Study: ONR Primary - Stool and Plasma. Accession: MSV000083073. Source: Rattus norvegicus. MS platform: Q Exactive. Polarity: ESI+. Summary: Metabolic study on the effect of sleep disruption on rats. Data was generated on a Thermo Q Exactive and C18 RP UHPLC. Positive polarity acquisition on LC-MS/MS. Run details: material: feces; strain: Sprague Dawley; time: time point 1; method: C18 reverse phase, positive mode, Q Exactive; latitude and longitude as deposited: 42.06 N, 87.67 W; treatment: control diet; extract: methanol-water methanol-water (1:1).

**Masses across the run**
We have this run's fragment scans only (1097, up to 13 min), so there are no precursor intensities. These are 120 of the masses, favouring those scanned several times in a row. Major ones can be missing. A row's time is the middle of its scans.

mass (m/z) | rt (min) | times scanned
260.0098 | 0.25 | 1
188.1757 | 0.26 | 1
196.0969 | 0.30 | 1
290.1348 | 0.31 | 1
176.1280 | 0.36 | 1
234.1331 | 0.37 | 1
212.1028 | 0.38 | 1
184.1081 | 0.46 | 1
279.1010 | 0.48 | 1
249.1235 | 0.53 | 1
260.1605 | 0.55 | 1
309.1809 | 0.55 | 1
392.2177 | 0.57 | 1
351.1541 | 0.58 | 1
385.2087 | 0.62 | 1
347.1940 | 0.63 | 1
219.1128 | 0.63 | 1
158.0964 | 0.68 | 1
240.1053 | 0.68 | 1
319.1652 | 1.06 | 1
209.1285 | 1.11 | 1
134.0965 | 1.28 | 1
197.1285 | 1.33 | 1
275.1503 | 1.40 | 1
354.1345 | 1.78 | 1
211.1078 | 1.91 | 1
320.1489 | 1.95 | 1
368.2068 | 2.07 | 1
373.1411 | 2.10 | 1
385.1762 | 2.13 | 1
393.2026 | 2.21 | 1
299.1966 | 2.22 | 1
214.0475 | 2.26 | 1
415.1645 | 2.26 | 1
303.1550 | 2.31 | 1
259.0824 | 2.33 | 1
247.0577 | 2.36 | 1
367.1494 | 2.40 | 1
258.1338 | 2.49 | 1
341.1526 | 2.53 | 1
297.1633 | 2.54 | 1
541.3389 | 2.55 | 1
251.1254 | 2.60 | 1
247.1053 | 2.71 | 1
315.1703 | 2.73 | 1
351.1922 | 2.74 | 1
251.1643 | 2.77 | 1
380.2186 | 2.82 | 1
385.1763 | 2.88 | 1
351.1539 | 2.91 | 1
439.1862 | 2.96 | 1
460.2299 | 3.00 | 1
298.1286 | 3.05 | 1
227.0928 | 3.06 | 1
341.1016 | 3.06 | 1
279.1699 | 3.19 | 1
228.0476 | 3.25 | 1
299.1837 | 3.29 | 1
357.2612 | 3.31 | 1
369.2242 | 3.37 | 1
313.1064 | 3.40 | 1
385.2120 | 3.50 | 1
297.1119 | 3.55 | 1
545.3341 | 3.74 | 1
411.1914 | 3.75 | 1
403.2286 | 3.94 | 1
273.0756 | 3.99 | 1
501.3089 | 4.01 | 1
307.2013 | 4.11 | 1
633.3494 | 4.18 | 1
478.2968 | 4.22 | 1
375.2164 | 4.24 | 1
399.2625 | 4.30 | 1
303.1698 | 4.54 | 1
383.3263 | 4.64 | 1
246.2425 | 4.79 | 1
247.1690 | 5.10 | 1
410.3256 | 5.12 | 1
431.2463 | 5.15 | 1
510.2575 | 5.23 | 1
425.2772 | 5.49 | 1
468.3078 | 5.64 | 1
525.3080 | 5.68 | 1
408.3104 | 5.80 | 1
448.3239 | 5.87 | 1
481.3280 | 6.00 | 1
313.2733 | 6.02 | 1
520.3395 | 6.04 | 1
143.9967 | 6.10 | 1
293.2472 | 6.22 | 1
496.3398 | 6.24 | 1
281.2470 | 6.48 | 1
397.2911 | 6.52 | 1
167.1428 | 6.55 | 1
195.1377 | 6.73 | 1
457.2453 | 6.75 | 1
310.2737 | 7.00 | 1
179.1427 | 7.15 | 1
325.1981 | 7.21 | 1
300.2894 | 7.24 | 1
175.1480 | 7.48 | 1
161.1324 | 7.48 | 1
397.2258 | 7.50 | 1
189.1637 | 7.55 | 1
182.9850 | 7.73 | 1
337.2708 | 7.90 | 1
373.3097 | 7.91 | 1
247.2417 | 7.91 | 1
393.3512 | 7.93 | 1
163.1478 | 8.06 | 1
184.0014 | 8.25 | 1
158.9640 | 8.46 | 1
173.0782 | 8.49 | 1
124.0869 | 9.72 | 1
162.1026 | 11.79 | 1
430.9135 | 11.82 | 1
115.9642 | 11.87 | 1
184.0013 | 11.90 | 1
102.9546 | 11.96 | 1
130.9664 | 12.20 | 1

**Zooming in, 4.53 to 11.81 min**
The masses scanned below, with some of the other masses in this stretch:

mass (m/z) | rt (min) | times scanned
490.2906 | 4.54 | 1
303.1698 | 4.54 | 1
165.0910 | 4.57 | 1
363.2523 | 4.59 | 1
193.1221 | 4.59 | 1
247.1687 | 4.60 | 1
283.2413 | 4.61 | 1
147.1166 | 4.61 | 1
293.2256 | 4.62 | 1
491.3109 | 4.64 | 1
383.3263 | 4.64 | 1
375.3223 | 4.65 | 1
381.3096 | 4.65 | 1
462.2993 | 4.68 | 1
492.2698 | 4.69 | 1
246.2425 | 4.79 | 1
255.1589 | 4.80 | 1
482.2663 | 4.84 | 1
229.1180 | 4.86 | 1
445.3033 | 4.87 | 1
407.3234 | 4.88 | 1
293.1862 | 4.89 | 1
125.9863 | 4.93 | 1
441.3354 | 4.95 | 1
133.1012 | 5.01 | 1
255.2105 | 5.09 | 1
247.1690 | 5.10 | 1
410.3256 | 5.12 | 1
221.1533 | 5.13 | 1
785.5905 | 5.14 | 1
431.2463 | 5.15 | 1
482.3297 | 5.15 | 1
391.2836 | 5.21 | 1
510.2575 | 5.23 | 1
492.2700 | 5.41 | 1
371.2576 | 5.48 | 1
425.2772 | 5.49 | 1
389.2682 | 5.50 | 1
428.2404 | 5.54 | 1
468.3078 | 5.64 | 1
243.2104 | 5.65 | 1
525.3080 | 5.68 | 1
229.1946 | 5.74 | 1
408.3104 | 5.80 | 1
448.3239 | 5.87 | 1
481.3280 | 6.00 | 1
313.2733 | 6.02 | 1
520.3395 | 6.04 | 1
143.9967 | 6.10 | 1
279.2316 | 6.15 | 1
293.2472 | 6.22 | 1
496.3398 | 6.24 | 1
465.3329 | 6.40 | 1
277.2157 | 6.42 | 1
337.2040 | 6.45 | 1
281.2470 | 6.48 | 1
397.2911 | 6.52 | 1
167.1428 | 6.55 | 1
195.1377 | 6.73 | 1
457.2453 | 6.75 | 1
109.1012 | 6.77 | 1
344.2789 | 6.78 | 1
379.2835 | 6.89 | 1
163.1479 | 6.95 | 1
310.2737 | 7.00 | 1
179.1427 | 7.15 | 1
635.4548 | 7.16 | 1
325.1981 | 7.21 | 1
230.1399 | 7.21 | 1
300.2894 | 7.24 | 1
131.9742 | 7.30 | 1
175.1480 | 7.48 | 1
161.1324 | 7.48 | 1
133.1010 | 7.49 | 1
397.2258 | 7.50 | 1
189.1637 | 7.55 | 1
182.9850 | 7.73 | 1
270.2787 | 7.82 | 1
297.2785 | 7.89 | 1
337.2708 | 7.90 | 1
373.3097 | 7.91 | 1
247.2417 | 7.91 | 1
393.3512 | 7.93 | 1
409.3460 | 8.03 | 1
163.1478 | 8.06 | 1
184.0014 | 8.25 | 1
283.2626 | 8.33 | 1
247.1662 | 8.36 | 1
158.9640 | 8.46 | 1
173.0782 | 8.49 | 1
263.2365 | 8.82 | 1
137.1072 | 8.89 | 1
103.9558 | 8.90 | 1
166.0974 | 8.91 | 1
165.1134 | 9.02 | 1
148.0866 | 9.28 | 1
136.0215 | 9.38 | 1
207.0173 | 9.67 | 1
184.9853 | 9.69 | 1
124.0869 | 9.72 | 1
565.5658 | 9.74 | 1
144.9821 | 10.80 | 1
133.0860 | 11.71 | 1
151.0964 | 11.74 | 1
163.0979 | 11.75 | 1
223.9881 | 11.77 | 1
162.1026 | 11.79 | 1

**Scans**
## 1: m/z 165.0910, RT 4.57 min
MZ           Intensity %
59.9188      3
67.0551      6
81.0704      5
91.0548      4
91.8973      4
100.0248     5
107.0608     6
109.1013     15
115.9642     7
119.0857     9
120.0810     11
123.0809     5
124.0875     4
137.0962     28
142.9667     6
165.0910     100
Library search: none. Formula: undetermined. Losses from the precursor: CO to 137.0962, C2H2O to 123.0809, CH2O2 to 119.0857. By mass alone: 137.0962 C9H13O+, 123.0809 C8H11O+, 120.0810 C8H10N+, 119.0857 C9H11+, 109.1013 C8H13+, 107.0608 C6H7N2+, 91.0548 C7H7+, 81.0704 C6H9+. Often a marker: 120.0810 (phenylalanine immonium); isomers are possible.

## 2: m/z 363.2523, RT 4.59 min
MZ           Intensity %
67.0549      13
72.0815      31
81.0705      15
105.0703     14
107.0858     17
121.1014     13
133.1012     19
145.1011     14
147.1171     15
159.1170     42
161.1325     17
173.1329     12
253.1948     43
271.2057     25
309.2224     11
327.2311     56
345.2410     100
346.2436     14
Ion C22H35O4+, likely [M+H]+ of C22H34O4; structure open. Class: Steroids and steroid derivatives.
Assigned peaks:
  327.2311: C22H31O2+ (loss of 2 H2O)
  309.2224: C22H29O+ (loss of 3 H2O)
  271.2057: C19H27O+ (loss of C3H8O3)
  253.1948: C19H25+
  173.1329: C13H17+ (loss of C9H18O4)
  161.1325: C12H17+
  159.1170: C12H15+
  147.1171: C11H15+
  145.1011: C11H13+
  133.1012: C10H13+
  121.1014: C9H13+
  107.0858: C8H11+
  105.0703: C8H9+
  81.0705: C6H9+
  67.0549: C5H7+
Chance of each structure:
  0.12 Dinorhyocholic acid, CC(C(=O)O)C1CCC2C3C(O)C(O)C4CC(O)CCC4(C)C3CCC12C as [M+H-H2O]+
  0.09 CC1C(=O)OC2CC3C4CCC5CC(O)C(O)CC5(C)C4CCC3(C)C21 as [M+H]+
  0.08 CC(C(=O)O)C1CCC2C3CCC4CC(O)CCC4(C)C3C(=O)CC12C as [M+H]+
  0.07 Dinoravicholic acid, CC(C(=O)O)C1C(O)CC2C3C(O)CC4CC(O)CCC4(C)C3CCC21C as [M+H-H2O]+
  0.64 none of these

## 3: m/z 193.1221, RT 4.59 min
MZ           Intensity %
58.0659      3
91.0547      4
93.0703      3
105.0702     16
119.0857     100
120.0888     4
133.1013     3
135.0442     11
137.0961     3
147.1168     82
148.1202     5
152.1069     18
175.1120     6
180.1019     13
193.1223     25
Ion C12H17O2+, likely [M+H]+ of C12H16O2; structure open.
Assigned peaks:
  193.1223: C12H17O2+ (precursor)
  175.1120: C12H15O+ (loss of H2O)
  147.1168: C11H15+ (loss of CH2O2)
  135.0442: C8H7O2+ (loss of C4H10)
  119.0857: C9H11+ (loss of C3H6O2)
  105.0702: C8H9+ (loss of C4H8O2)

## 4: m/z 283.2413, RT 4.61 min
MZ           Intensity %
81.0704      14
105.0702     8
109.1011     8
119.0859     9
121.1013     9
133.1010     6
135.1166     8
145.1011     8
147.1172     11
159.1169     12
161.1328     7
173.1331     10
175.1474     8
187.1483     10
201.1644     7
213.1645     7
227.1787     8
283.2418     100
Tentative composition C21H31+.
Assigned peaks:
  283.2418: C21H31+ (precursor)
  213.1645: C16H21+ (loss of C5H10)
  201.1644: C15H21+ (loss of C6H10)
  187.1483: C14H19+ (loss of C7H12)
  173.1331: C13H17+ (loss of C8H14)
  161.1328: C12H17+ (loss of C9H14)
  159.1169: C12H15+ (loss of C9H16)
  147.1172: C11H15+ (loss of C10H16)
  145.1011: C11H13+ (loss of C10H18)
  135.1166: C10H15+ (loss of C11H16)
  133.1010: C10H13+ (loss of C11H18)
  121.1013: C9H13+ (loss of C12H18)
  119.0859: C9H11+ (loss of C12H20)
  109.1011: C8H13+ (loss of C13H18)
  105.0702: C8H9+ (loss of C13H22)
  81.0704: C6H9+
Chance of each structure:
  0.21 Allylestrenol, C=CCC1(O)CCC2C3CCC4=CCCCC4C3CCC21C as [M+H-H2O]+
  0.06 C=C1C=C2CCC3C4CCC(=C)C4(C)CCC3C2(C)CC1 as [M+H]+
  0.04 5alpha-Pregn-2-en-20-one, CC(=O)C1CCC2C3CCC4CC=CCC4(C)C3CCC12C as [M+H-H2O]+
  0.69 none of these

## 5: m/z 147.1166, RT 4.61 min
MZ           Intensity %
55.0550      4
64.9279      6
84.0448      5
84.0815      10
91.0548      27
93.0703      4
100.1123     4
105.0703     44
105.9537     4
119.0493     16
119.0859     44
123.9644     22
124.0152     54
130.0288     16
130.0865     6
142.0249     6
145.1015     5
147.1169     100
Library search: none. Formula: undetermined. Losses from the precursor: C2H4 to 119.0859, C3H6 to 105.0703, C4H8 to 91.0548. By mass alone: 145.1015 C11H13+, 119.0859 C9H11+, 105.0703 C8H9+, 93.0703 C7H9+, 91.0548 C7H7+, 55.0550 C4H7+. Often a marker: 91.0548 (benzyl or tropylium); isomers are possible.

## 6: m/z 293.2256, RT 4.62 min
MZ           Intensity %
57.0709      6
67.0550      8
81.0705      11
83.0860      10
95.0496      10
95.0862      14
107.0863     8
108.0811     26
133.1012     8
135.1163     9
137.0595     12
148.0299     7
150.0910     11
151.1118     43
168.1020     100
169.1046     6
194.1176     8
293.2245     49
Tentative composition C22H29+. This ion alone may not settle the call. Some main peaks are unassigned, so the spectrum may be mixed.

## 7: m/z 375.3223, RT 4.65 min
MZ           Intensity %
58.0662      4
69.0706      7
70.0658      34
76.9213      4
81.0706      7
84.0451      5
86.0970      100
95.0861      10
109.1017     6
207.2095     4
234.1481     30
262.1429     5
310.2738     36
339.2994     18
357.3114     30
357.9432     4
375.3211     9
Tentative composition C20H43N2O4+. This scan alone may not settle the call.
Assigned peaks:
  375.3211: C20H43N2O4+ (precursor)
  357.3114: C20H41N2O3+ (loss of H2O)
  310.2738: C19H36NO2+
  109.1017: C8H13+
  95.0861: C7H11+
  86.0970: C5H12N+
  84.0451: C4H6NO+
  81.0706: C6H9+
  70.0658: C4H8N+
  69.0706: C5H9+

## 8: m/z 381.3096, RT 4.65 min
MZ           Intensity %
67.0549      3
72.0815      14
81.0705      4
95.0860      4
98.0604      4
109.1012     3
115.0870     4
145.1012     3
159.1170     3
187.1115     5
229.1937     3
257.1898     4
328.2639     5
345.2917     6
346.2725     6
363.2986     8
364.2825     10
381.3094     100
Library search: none. Formula: undetermined. Losses from the precursor: H2O + NH3 to 346.2725. By mass alone: 159.1170 C12H15+, 145.1012 C11H13+, 115.0870 C5H11N2O+, 109.1012 C8H13+, 98.0604 C5H8NO+, 95.0860 C7H11+, 81.0705 C6H9+, 72.0815 C4H10N+, 67.0549 C5H7+.

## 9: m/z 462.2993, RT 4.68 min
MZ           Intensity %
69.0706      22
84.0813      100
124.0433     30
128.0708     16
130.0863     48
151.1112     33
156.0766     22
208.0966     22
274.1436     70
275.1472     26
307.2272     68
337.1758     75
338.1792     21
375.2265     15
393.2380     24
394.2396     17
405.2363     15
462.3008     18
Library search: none. Formula: undetermined. By mass alone: 156.0766 C6H10N3O2+, 130.0863 C6H12NO2+, 128.0708 C6H10NO2+, 84.0813 C5H10N+, 69.0706 C5H9+. Often a marker: 84.0813 (lysine or pipecolate immonium); isomers are possible.

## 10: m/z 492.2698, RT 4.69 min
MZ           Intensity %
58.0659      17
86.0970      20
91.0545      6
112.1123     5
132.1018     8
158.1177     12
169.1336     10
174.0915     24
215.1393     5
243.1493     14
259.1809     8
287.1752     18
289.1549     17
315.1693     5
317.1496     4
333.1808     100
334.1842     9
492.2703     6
Tentative composition C25H38N3O7+.
Assigned peaks:
  492.2703: C25H38N3O7+ (precursor)
  333.1808: C18H25N2O4+ (loss of C7H13NO3)
  289.1549: C16H21N2O3+
  287.1752: C17H23N2O2+
  259.1809: C16H23N2O+
  243.1493: C15H19N2O+
  215.1393: C10H19N2O3+
  174.0915: C11H12NO+
  169.1336: C9H17N2O+
  158.1177: C8H16NO2+
  132.1018: C6H14NO2+
  112.1123: C7H14N+
  91.0545: C7H7+
  86.0970: C5H12N+
  58.0659: C3H8N+

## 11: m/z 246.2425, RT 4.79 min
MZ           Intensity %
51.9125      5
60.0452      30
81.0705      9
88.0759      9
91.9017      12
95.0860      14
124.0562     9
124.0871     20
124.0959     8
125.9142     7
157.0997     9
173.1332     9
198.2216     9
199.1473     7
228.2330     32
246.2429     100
Ion C14H32NO2+, likely [M+H]+ of C14H31NO2; structure open.
Assigned peaks:
  246.2429: C14H32NO2+ (precursor)
  228.2330: C14H30NO+ (loss of H2O)
  198.2216: C13H28N+ (loss of CH4O2)
  95.0860: C7H11+
  88.0759: C4H10NO+ (loss of C10H22O)
  81.0705: C6H9+
  60.0452: C2H6NO+ (loss of C12H26O)
Chance of each structure:
  0.13 Myristic acid, CCCCCCCCCCCCCC(=O)O as [M+NH4]+
  0.06 1-aminotetradecane-2,4-diol, CCCCCCCCCCC(O)CC(O)CN as [M+H]+
  0.81 none of these

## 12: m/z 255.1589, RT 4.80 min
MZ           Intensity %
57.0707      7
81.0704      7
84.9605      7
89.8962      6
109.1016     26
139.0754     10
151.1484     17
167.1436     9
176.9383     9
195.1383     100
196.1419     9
Ion C14H23O4+, likely [M+H]+ of C14H22O4; structure open.
Assigned peaks:
  195.1383: C12H19O2+ (loss of C2H4O2)
  167.1436: C11H19O+ (loss of C3H4O3)
  151.1484: C11H19+ (loss of C3H4O4)
  139.0754: C8H11O2+ (loss of C6H12O2)
  109.1016: C8H13+ (loss of C6H10O4)
  81.0704: C6H9+ (loss of C8H14O4)
  57.0707: C4H9+ (loss of C10H14O4)

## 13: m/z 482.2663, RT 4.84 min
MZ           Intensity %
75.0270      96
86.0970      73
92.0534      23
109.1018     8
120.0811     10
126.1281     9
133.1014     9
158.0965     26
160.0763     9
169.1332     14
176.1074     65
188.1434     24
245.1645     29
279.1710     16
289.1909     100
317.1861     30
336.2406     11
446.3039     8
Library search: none. Formula: undetermined. By mass alone: 158.0965 C11H12N+, 133.1014 C10H13+, 126.1281 C8H16N+, 120.0811 C8H10N+, 109.1018 C8H13+, 86.0970 C5H12N+. Often a marker: 86.0970 (leucine or isoleucine immonium); isomers are possible.

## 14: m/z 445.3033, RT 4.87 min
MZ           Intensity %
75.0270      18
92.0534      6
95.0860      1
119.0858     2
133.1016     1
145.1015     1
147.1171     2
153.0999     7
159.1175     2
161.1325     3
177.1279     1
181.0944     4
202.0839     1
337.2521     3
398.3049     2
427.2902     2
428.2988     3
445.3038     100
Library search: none. Formula: undetermined. By mass alone: 161.1325 C12H17+, 159.1175 C12H15+, 147.1171 C11H15+, 145.1015 C11H13+, 133.1016 C10H13+, 119.0858 C9H11+, 95.0860 C7H11+.

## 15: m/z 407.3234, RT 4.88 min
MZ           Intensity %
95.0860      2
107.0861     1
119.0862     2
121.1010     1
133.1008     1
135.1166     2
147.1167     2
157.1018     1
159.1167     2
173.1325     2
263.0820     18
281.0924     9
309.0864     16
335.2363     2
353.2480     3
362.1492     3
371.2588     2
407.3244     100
The ion is C22H44N2NaO3+. This ion alone may not settle the call.

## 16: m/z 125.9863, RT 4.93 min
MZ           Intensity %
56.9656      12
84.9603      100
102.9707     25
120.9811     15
Reads as calcium adduct ion (CaC3H4NO2+).

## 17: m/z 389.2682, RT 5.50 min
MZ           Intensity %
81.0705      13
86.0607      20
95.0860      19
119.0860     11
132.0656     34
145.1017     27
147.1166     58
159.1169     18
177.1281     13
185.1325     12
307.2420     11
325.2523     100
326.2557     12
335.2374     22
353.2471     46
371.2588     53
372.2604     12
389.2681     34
Ion C24H37O4+, likely [M+H]+ of C24H36O4; structure open. Class: Steroids and steroid derivatives.
Assigned peaks:
  389.2681: C24H37O4+ (precursor)
  371.2588: C24H35O3+ (loss of H2O)
  353.2471: C24H33O2+ (loss of 2 H2O)
  335.2374: C24H31O+ (loss of 3 H2O)
  325.2523: C23H33O+ (loss of CH2O2 + H2O)
  307.2420: C23H31+
  185.1325: C14H17+
  177.1281: C12H17O+
  159.1169: C12H15+
  147.1166: C11H15+
  145.1017: C11H13+
  119.0860: C9H11+
  95.0860: C7H11+
  81.0705: C6H9+
Chance of each structure for C24H36O4 [M+H]+:
  0.48 3,12-Diketocholanic acid, CC(CCC(=O)O)C1CCC2C3CCC4CC(=O)CCC4(C)C3CC(=O)C12C
  0.04 7,12-Dioxo-5beta-cholan-24-oic acid, CC(CCC(=O)O)C1CCC2C3C(=O)CC4CCCCC4(C)C3CC(=O)C12C
  0.04 CC(CCC(=O)O)C1CCC2C3CCC4CCCC(=O)C4(C)C3CC(=O)C12C
  0.03 3,7-Diketocholanic acid, CC(CCC(=O)O)C1CCC2C3C(=O)CC4CC(=O)CCC4(C)C3CCC12C
  0.41 none of these

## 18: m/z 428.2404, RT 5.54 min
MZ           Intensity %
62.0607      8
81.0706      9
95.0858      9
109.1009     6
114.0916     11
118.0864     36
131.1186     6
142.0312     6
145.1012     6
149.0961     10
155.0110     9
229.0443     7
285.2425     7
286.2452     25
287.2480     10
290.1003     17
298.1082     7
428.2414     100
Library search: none. Formula: undetermined. By mass alone: 149.0961 C10H13O+, 145.1012 C11H13+, 131.1186 C6H15N2O+, 118.0864 C5H12NO2+, 114.0916 C6H12NO+, 109.1009 C8H13+, 95.0858 C7H11+, 81.0706 C6H9+, 62.0607 C2H8NO+.

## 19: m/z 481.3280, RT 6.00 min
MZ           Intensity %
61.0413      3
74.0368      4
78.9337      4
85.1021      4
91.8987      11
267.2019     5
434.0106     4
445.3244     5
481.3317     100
Tentative composition C29H46NaO4+. This ion alone may not settle the call.

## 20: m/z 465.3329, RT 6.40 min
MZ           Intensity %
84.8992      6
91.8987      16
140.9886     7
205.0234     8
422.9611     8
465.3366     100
Tentative composition C24H50O6P+. This ion alone may not settle the call.

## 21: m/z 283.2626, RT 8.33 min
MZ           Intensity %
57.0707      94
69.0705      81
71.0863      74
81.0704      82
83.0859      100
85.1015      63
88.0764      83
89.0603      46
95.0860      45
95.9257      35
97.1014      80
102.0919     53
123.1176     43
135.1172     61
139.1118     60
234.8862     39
Ion C18H35O2+, likely [M+H]+ of C18H34O2; structure open. Class: Fatty Acyls.
Assigned peaks:
  139.1118: C9H15O+ (loss of C9H20O)
  135.1172: C10H15+
  123.1176: C9H15+ (loss of C9H20O2)
  97.1014: C7H13+ (loss of C11H22O2)
  95.0860: C7H11+ (loss of C11H24O2)
  85.1015: C6H13+ (loss of C12H22O2)
  83.0859: C6H11+
  81.0704: C6H9+
  71.0863: C5H11+
  69.0705: C5H9+
  57.0707: C4H9+

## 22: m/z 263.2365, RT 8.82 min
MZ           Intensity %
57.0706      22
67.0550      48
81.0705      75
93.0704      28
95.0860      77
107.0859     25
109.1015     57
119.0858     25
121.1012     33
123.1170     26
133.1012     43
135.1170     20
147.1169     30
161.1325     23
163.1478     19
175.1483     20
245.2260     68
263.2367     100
The ion is C18H31O+. Class: Fatty Acyls.
Assigned peaks:
  263.2367: C18H31O+ (precursor)
  245.2260: C18H29+ (loss of H2O)
  175.1483: C13H19+ (loss of C5H12O)
  163.1478: C12H19+ (loss of C6H12O)
  161.1325: C12H17+ (loss of C6H14O)
  147.1169: C11H15+ (loss of C7H16O)
  135.1170: C10H15+ (loss of C8H16O)
  133.1012: C10H13+ (loss of C8H18O)
  123.1170: C9H15+ (loss of C9H16O)
  121.1012: C9H13+ (loss of C9H18O)
  119.0858: C9H11+ (loss of C9H20O)
  109.1015: C8H13+ (loss of C10H18O)
  107.0859: C8H11+ (loss of C10H20O)
  95.0860: C7H11+ (loss of C11H20O)
  93.0704: C7H9+ (loss of C11H22O)
  81.0705: C6H9+ (loss of C12H22O)
  67.0550: C5H7+ (loss of C13H24O)
  57.0706: C4H9+

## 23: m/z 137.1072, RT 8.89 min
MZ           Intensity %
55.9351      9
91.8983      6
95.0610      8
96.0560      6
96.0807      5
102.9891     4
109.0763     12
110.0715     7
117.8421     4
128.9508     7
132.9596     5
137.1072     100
Tentative composition C8H13N2+.

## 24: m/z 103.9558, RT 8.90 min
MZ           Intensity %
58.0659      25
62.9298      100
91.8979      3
Reads as inorganic or metal-containing ion. This scan alone may not settle the call.

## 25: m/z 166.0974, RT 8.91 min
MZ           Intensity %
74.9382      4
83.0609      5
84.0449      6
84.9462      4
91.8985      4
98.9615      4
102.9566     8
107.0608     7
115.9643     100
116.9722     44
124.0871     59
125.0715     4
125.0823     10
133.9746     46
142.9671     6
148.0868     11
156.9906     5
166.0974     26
The ion is C8H12N3O+. This scan alone may not settle the call. Some main peaks are unassigned, so the spectrum may be mixed.

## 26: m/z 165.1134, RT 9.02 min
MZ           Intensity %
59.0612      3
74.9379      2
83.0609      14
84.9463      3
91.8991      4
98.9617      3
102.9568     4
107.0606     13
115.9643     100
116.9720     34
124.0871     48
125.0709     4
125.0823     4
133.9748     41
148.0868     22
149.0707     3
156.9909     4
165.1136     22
The ion is C8H13N4+. This scan alone may not settle the call. Some main peaks are unassigned, so the spectrum may be mixed.

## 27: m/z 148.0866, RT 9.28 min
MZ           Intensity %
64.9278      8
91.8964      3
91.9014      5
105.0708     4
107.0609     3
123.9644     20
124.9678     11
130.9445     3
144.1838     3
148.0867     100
Tentative composition C8H10N3+. This scan alone may not settle the call.

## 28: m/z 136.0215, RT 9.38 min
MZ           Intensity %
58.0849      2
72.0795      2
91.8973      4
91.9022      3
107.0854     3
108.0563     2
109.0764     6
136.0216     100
Tentative composition C7H6NS+. This scan alone may not settle the call.

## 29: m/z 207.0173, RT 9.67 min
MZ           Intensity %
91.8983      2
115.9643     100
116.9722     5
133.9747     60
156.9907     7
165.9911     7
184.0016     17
Reads as inorganic or metal-containing ion. This scan alone may not settle the call.

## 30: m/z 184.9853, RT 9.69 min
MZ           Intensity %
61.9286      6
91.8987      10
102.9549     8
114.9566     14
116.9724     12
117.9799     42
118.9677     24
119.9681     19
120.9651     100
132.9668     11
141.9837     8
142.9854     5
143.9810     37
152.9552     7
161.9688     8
Reads as inorganic or metal-containing ion.

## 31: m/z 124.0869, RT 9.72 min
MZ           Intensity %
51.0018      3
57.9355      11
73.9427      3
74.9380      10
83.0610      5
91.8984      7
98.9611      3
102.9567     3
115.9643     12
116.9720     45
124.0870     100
Reads as inorganic or metal-containing ion.

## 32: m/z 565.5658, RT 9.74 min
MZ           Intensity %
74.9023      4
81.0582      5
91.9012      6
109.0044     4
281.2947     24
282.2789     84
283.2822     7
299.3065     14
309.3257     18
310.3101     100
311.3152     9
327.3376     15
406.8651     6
[M+H]+ of C36H72N2O2; probably N-[2-(hexadecanoylamino)ethyl]octadecanamide, CCCCCCCCCCCCCCCCCC(=O)NCCNC(=O)CCCCCCCCCCCCCCC or a near isomer. Class: Fatty Acyls.
Assigned peaks:
  327.3376: C20H43N2O+
  310.3101: C20H40NO+
  309.3257: C20H41N2+
  299.3065: C18H39N2O+
  282.2789: C18H36NO+
  281.2947: C18H37N2+

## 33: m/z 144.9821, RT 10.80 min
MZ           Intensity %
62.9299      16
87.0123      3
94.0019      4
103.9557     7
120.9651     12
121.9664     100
Reads as inorganic or metal-containing ion.

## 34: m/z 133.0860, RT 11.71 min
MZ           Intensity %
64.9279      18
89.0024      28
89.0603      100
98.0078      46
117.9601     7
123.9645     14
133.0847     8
[M+H]+ of C6H12O3, probably Paraldehyde, CC1OC(C)OC(C)O1.

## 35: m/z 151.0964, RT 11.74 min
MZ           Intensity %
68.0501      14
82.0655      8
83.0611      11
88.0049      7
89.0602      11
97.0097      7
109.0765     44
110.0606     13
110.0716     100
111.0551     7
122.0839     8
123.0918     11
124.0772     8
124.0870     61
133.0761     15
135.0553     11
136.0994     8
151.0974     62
Tentative composition C6H15O4+. This scan alone may not settle the call.

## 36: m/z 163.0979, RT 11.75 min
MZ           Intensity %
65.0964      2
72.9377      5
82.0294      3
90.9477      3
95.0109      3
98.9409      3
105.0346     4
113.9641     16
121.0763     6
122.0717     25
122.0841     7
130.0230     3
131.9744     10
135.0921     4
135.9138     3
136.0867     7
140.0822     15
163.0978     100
The ion is C8H11N4+. This scan alone may not settle the call.

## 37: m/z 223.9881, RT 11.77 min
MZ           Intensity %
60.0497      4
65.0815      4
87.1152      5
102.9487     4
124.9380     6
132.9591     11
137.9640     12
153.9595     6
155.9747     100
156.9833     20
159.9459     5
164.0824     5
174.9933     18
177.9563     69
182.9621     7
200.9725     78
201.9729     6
Reads as inorganic or metal-containing ion.

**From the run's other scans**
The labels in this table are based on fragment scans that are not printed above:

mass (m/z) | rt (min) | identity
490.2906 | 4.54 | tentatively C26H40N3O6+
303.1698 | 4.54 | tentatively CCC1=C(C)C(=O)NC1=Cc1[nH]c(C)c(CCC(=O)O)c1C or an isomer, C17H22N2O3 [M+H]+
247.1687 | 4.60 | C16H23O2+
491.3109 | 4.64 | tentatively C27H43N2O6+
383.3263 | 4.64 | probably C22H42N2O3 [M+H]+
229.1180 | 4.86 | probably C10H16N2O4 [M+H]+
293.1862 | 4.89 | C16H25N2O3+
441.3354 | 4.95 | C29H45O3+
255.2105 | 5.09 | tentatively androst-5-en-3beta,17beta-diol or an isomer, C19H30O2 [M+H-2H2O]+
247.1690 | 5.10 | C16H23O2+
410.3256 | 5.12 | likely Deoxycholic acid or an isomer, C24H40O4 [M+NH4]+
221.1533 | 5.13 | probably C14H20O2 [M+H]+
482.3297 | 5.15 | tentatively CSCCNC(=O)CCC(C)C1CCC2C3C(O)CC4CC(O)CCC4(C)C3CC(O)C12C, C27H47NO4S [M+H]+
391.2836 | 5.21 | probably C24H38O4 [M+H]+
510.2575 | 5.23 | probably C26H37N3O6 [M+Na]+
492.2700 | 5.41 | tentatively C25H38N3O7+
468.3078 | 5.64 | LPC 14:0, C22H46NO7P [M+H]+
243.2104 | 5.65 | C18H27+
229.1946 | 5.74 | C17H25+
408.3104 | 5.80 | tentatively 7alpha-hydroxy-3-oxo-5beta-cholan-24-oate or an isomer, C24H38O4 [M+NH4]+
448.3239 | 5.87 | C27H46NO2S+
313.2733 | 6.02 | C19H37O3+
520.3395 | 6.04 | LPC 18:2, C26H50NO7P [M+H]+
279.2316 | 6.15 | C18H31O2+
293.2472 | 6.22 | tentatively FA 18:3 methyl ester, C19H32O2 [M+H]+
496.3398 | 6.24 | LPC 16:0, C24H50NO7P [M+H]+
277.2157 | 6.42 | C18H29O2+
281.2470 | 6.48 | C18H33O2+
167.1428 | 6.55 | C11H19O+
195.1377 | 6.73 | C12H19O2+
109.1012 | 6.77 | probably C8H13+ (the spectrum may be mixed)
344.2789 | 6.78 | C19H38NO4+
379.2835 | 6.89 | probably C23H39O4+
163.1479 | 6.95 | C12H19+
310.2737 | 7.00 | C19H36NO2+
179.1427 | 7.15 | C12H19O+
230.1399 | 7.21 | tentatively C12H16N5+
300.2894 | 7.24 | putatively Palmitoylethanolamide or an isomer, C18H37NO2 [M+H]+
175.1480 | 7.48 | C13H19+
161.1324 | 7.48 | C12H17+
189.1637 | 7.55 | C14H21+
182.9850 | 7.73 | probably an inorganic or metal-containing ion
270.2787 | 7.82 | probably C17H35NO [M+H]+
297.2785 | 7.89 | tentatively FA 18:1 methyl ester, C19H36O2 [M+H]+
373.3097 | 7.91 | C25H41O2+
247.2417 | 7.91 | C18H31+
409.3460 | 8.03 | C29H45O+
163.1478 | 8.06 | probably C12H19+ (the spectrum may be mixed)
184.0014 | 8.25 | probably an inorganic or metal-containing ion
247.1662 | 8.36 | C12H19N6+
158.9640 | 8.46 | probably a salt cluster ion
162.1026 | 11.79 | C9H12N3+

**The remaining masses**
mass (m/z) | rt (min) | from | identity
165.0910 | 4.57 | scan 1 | unlabelled
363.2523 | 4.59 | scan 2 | probably C22H34O4 [M+H]+
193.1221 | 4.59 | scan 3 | probably C12H16O2 [M+H]+
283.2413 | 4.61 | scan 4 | tentatively C21H31+
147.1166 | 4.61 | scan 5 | unlabelled
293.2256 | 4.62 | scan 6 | tentatively C22H29+ (the spectrum may be mixed)
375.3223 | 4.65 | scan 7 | tentatively C20H43N2O4+
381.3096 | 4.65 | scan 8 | unlabelled
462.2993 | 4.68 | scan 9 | unlabelled
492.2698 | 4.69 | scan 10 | tentatively C25H38N3O7+
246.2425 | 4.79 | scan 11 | probably C14H31NO2 [M+H]+
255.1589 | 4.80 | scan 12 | probably C14H22O4 [M+H]+
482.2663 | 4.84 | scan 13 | unlabelled
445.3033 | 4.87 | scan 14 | unlabelled
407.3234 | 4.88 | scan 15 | probably C22H44N2NaO3+
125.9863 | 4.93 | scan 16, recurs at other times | probably a calcium adduct ion (perhaps background, or a peak's tail)
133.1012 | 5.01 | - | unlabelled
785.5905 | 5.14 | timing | probably [2M+H]+ of the molecule that gives 410.3256 (likely Deoxycholic acid or an isomer)
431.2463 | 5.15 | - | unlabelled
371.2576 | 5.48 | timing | probably [M+H-H2O]+ of the molecule that gives 389.2682 (C24H36O4)
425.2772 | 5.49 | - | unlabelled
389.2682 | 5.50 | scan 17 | probably C24H36O4 [M+H]+
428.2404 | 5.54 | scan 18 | unlabelled
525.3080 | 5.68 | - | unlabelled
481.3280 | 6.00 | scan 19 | tentatively C29H46NaO4+
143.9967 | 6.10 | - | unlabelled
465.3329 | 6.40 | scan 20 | tentatively C24H50O6P+
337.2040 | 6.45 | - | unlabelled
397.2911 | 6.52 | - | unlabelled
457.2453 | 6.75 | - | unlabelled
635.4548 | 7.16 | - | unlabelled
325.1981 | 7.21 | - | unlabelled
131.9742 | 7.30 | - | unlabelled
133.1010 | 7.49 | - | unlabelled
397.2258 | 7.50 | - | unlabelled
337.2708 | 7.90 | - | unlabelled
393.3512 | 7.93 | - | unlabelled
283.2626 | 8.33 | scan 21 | probably C18H34O2 [M+H]+
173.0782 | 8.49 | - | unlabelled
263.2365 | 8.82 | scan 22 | C18H31O+
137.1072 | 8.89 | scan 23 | tentatively C8H13N2+
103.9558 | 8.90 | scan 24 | probably an inorganic or metal-containing ion
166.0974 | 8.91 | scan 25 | probably C8H12N3O+ (the spectrum may be mixed)
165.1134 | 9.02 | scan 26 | probably C8H13N4+ (the spectrum may be mixed)
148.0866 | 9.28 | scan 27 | tentatively C8H10N3+
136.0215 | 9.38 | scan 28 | tentatively C7H6NS+
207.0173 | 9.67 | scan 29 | probably an inorganic or metal-containing ion
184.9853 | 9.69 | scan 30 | probably an inorganic or metal-containing ion
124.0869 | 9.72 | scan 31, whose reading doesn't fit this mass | unlabelled
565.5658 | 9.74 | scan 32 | likely N-[2-(hexadecanoylamino)ethyl]octadecanamide or an isomer, C36H72N2O2 [M+H]+, usually a lab contaminant
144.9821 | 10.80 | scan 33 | probably an inorganic or metal-containing ion
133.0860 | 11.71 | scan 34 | likely Paraldehyde, C6H12O3 [M+H]+
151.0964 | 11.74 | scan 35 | tentatively C6H15O4+
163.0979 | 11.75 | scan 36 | probably C8H11N4+
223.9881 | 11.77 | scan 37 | probably an inorganic or metal-containing ion

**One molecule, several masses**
- At 5.12 min, 2 masses probably come from one molecule, likely Deoxycholic acid or an isomer (C24H40O4): 410.3256 [M+NH4]+ and 785.5905 [2M+H]+.
- At 5.50 min, 2 masses probably come from one molecule, C24H36O4: 389.2682 [M+H]+ and 371.2576 [M+H-H2O]+.